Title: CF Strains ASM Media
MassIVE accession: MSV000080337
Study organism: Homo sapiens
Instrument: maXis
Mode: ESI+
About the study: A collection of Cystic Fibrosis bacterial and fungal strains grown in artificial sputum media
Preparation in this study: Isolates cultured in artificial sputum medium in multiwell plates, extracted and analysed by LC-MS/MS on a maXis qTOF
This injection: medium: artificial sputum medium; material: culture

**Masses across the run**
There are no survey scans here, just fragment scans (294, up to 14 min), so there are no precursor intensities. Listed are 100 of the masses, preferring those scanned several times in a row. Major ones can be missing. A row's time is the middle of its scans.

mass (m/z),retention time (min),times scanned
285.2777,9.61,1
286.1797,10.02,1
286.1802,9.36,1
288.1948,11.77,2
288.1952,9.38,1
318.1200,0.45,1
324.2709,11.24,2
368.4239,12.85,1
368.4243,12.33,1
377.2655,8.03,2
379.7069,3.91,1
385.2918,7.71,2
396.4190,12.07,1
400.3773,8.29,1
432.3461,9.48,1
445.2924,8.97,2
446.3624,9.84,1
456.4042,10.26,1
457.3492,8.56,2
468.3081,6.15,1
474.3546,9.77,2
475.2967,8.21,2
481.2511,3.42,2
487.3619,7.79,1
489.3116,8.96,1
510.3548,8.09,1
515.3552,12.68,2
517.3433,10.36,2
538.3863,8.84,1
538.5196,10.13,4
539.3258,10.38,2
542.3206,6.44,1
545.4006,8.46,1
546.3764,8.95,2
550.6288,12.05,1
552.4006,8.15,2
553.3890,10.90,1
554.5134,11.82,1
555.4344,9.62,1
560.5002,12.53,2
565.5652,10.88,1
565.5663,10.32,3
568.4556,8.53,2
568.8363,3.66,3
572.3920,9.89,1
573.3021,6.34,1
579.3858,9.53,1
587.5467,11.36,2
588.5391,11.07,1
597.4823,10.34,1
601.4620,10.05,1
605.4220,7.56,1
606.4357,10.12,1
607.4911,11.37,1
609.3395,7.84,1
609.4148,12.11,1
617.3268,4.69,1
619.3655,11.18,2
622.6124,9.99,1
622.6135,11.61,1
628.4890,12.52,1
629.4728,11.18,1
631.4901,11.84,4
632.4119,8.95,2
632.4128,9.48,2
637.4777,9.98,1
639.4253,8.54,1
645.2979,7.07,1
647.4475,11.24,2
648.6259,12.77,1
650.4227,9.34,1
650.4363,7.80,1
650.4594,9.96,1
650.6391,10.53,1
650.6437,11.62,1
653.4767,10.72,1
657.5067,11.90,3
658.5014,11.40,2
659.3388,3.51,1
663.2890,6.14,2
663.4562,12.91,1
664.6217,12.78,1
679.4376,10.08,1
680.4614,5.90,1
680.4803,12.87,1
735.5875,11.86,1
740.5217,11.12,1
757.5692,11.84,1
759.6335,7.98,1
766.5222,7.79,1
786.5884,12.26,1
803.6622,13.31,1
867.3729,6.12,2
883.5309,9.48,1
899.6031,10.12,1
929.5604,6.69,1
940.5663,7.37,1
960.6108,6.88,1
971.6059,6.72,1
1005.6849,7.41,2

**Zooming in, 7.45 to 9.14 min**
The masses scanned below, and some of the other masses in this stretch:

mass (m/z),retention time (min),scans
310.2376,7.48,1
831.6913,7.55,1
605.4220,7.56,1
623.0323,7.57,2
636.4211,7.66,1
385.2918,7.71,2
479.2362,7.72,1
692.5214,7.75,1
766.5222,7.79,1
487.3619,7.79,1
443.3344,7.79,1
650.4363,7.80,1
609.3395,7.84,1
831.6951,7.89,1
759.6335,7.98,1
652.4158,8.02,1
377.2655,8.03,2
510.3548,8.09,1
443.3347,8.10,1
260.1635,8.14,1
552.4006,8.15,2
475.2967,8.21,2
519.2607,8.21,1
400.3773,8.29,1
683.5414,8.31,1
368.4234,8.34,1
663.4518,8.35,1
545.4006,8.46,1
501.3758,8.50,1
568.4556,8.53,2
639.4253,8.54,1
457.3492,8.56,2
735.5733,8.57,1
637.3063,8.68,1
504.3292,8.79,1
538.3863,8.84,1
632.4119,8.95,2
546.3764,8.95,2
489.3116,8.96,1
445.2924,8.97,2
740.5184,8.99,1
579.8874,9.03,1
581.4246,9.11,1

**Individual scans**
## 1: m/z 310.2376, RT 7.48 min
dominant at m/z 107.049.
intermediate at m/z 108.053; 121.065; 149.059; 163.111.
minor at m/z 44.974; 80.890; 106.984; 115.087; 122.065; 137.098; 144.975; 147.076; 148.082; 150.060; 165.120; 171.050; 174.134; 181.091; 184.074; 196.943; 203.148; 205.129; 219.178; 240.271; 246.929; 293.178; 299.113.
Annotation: The ion is C18H32NO3+.
Assigned peaks:
107.049 C7H7O+
121.065 C8H9O+
149.059 C9H9O2+
163.111 C11H15O+

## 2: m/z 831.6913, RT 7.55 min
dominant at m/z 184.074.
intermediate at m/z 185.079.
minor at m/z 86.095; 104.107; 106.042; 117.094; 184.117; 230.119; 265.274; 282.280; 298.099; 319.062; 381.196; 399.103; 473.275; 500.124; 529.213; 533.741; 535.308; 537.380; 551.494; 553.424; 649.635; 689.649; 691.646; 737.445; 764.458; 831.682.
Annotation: Best ion formula, uncertain: C47H96N2O7P+.
Assigned peaks:
104.107 C5H14NO+
184.074 C5H15NO4P+
230.119 C14H16NO2+
282.280 C18H36NO+
553.424 C29H62O7P+
649.635 C45H81N2+
691.646 C40H88N2O4P+

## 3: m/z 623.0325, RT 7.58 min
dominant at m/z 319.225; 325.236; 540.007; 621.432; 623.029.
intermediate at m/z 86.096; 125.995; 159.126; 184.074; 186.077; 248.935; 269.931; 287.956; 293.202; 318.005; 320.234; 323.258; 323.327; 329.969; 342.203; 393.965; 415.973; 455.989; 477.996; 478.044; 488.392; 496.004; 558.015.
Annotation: Fragments with one fitting formula: 86.096 C5H12N+.

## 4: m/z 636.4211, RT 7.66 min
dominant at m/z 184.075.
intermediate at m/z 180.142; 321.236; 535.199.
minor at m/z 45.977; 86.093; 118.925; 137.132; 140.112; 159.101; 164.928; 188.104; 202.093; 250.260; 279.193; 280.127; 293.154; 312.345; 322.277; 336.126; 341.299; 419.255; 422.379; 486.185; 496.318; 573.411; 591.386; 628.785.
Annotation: Tentative formulas, best first: C32H63NO9P+, score 0.08. Fragments with one fitting formula: 137.132 C10H17+.

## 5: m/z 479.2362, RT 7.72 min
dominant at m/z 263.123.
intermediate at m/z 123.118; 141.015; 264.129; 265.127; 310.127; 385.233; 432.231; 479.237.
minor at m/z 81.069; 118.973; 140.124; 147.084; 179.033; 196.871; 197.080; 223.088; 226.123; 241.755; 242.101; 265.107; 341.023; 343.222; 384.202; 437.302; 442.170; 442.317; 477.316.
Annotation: Ion C22H36N2NaO8+, likely [M+Na]+ of C22H36N2O8; structure open. This scan alone may not settle the call.
Assigned peaks:
81.069 C6H9+
118.973 C4NaO3+
179.033 C9H7O4+
223.088 C14H11N2O+
226.123 C15H16NO+
265.127 C11H21O7+
479.237 C22H36N2NaO8+ precursor

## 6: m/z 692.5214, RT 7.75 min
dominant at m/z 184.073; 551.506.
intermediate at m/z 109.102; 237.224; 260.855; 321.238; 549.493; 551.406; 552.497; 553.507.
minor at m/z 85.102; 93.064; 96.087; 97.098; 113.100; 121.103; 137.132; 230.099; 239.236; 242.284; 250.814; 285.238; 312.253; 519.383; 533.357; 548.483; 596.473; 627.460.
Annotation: The ion is C37H75NO8P+.
Assigned peaks:
85.102 C6H13+
109.102 C8H13+
137.132 C10H17+
184.073 C5H15NO4P+
239.236 C16H31O+
242.284 C16H36N+
312.253 C18H34NO3+
519.383 C28H56O6P+
533.357 C28H54O7P+
548.483 C31H67NO4P+
551.406 C29H60O7P+
551.506 C35H67O4+
552.497 C34H66NO4+

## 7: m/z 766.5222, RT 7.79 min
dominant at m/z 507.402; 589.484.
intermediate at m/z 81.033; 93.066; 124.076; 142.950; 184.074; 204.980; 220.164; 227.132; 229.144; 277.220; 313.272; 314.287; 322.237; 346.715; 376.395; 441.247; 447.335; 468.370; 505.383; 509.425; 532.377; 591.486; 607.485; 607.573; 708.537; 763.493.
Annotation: Unknown.

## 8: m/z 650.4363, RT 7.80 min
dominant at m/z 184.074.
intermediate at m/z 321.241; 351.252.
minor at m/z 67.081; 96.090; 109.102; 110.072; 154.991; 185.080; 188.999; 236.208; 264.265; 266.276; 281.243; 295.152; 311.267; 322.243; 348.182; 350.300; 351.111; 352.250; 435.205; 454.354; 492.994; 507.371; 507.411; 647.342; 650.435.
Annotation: Ion C33H65NO9P+, likely [M+H]+ of C33H64NO9P; structure open. This scan alone may not settle the call.
Assigned peaks:
109.102 C8H13+
295.152 C16H23O5+
321.241 C20H33O3+
348.182 C19H26NO5+
351.252 C21H35O4+
352.250 C20H34NO4+
454.354 C26H48NO5+
507.371 C30H51O6+
650.435 C33H65NO9P+ precursor

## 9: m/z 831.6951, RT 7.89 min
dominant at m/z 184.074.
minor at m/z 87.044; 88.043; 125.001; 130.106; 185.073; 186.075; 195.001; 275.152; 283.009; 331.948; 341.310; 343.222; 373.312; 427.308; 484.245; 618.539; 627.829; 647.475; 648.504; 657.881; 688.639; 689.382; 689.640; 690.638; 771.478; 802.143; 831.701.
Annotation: Ion C47H96N2O7P+, likely [M+H]+ of C47H95N2O7P; structure open.
Assigned peaks:
87.044 C4H7O2+
184.074 C5H15NO4P+
373.312 C25H41O2+
647.475 C34H68N2O7P+
688.639 C41H87NO4P+
690.638 C44H84NO4+
831.701 C47H96N2O7P+ precursor

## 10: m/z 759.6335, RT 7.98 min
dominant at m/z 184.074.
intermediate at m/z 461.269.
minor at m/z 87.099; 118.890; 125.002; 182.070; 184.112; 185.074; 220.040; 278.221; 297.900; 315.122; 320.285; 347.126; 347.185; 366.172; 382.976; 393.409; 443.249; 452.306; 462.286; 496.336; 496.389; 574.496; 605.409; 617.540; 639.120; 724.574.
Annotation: Fragments are those of a sphingomyelin. Mass fits SM 38:1;O2, C43H87N2O6P, as [M+H]+.
Assigned peaks:
184.112 C13H14N+
393.409 C27H53O+
574.496 C33H69NO4P+

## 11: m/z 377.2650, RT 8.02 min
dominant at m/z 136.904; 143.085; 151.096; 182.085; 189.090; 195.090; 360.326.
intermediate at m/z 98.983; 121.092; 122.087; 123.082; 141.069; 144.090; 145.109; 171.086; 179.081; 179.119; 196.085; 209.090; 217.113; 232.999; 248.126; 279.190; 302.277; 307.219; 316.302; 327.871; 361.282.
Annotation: Tentative formulas, best first: C18H37N2O6+, score 0.19. Fragments with one fitting formula: 123.082 C8H11O+.

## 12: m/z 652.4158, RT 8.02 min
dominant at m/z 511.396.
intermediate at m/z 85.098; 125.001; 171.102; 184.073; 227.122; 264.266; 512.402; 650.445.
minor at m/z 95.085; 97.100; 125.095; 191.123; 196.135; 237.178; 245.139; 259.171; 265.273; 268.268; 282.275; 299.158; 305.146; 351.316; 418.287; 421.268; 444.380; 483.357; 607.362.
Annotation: Best ion formula, uncertain: C32H63NO10P+. This spectrum alone may not be enough to confirm it.
Assigned peaks:
95.085 C7H11+
171.102 C9H15O3+
184.073 C5H15NO4P+
196.135 C11H18NO2+
245.139 C12H21O5+
259.171 C17H23O2+
421.268 C21H42O6P+
483.357 C28H52O4P+
511.396 C30H55O6+
607.362 C30H56O10P+

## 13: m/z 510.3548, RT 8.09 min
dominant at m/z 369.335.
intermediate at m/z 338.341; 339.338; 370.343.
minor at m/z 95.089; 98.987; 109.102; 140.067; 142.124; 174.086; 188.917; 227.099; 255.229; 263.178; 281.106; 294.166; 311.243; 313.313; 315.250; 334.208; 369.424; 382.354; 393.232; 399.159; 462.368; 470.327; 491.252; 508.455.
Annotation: lysophosphatidylethanolamine; LPE 20:0; C25H52NO7P; [M+H]+.
Assigned peaks:
109.102 C8H13+
142.124 C8H16NO+
338.341 C22H44NO+
369.335 C23H45O3+
470.327 C22H49NO7P+

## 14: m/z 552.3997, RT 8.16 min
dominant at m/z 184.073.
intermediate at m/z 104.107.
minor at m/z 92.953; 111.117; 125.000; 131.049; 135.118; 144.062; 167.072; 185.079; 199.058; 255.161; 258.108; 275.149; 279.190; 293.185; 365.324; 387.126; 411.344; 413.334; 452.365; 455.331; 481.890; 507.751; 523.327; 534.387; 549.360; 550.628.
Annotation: Lipid: LPC 20:0 (C28H58NO7P, [M+H]+). The spectrum gives chain length, not branching or attachment site.
Assigned peaks:
104.107 C5H14NO+
111.117 C8H15+
125.000 C2H6O4P+
131.049 C9H7O+
135.118 C10H15+
167.072 C9H11O3+
184.073 C5H15NO4P+
185.079 C9H13O4+
411.344 C25H47O4+
455.331 C26H48O4P+

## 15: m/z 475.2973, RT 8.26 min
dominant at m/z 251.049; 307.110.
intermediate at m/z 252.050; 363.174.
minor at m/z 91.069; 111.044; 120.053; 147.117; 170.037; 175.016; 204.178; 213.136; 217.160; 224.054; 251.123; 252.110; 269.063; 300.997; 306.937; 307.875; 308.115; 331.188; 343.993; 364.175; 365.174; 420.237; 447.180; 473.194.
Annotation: Best ion formula, uncertain: C28H44O4P+.

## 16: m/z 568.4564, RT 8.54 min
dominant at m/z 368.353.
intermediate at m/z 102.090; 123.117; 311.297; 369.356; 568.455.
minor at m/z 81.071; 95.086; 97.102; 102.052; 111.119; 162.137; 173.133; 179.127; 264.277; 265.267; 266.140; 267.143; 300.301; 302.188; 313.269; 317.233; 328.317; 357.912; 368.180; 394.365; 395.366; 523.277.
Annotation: Ion C33H62NO6+, likely [M+H]+ of C33H61NO6; structure open.
Assigned peaks:
81.071 C6H9+
95.086 C7H11+
97.102 C7H13+
102.090 C5H12NO+
123.117 C9H15+
173.133 C13H17+
179.127 C8H19O4+
266.140 C14H20NO4+
311.297 C20H39O2+
317.233 C17H33O5+
368.353 C23H46NO2+
394.365 C25H48NO2+
568.455 C33H62NO6+ precursor
Candidates for C33H61NO6 [M+H]+, with the chance of each:
0.22 CCCCCCCCCCCCCCCCCC(=O)OCCN1C(C)(C)CC(OC(=O)CCC(=O)O)CC1(C)C (in silico)
0.78 other

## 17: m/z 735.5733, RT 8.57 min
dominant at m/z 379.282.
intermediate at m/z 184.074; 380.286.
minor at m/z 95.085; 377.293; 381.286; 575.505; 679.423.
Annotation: The ion is C42H80NaO8+.

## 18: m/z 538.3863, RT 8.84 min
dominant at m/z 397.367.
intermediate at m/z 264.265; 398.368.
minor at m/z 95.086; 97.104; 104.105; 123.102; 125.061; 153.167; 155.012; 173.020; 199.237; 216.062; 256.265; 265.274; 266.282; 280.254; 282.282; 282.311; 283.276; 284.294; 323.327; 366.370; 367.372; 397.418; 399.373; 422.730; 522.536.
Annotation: Fragments are those of a lysophosphatidylethanolamine. Mass fits LPE 22:0, C27H56NO7P, as [M+H]+. Branching and the place of the chain on the backbone are not determined.
Assigned peaks:
95.086 C7H11+
173.020 C3H10O6P+
216.062 C5H15NO6P+
256.265 C16H34NO+
266.282 C18H36N+
284.294 C18H38NO+
397.367 C25H49O3+

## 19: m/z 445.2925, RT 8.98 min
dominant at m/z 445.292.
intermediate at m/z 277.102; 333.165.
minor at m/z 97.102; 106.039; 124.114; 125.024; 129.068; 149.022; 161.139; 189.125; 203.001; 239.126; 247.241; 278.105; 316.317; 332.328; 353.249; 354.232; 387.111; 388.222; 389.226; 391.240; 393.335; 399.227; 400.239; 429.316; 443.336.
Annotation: Best ion formula, uncertain: C25H42NaO5+. This ion alone may not settle the call.

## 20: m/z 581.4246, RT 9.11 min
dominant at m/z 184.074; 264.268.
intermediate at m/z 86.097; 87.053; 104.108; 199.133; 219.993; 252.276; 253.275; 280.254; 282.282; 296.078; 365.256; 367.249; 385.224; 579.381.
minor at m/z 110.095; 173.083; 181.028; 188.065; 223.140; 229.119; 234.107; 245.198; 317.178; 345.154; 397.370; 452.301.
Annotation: Fragments with one fitting formula: 104.108 C5H14NO+, 86.097 C5H12N+. Possible markers: 104.108 (choline).

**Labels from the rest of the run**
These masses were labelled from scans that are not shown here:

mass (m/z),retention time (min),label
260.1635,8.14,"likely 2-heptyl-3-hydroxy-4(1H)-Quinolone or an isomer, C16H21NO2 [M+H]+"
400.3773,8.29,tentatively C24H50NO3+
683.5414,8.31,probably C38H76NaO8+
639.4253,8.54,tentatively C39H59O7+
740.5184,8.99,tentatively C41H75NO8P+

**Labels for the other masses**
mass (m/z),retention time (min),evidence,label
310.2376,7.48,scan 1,C18H32NO3+
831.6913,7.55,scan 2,tentatively C47H96N2O7P+
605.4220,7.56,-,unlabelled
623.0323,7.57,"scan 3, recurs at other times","unlabelled (perhaps background, or a peak's tail)"
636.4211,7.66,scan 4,unlabelled
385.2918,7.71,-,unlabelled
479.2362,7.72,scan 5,probably C22H36N2O8 [M+Na]+
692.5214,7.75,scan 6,C37H75NO8P+
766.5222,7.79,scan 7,unlabelled
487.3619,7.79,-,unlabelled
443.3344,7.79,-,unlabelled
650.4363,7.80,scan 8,probably C33H64NO9P [M+H]+
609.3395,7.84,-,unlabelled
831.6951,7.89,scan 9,probably C47H95N2O7P [M+H]+
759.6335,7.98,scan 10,"SM 38:1;O2, C43H87N2O6P [M+H]+"
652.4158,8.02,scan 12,tentatively C32H63NO10P+
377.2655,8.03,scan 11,unlabelled
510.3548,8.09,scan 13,"LPE 20:0, C25H52NO7P [M+H]+"
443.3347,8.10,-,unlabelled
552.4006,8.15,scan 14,"LPC 20:0, C28H58NO7P [M+H]+"
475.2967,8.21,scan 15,tentatively C28H44O4P+
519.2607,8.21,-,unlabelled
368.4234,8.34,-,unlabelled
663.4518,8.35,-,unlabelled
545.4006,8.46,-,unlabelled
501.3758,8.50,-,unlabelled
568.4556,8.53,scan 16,probably C33H61NO6 [M+H]+
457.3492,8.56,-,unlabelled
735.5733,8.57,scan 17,C42H80NaO8+
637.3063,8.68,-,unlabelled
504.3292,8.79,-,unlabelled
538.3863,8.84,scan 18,"LPE 22:0, C27H56NO7P [M+H]+"
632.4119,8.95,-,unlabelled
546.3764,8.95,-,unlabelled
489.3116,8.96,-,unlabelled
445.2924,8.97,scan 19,tentatively C25H42NaO5+
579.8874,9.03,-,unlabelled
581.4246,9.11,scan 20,unlabelled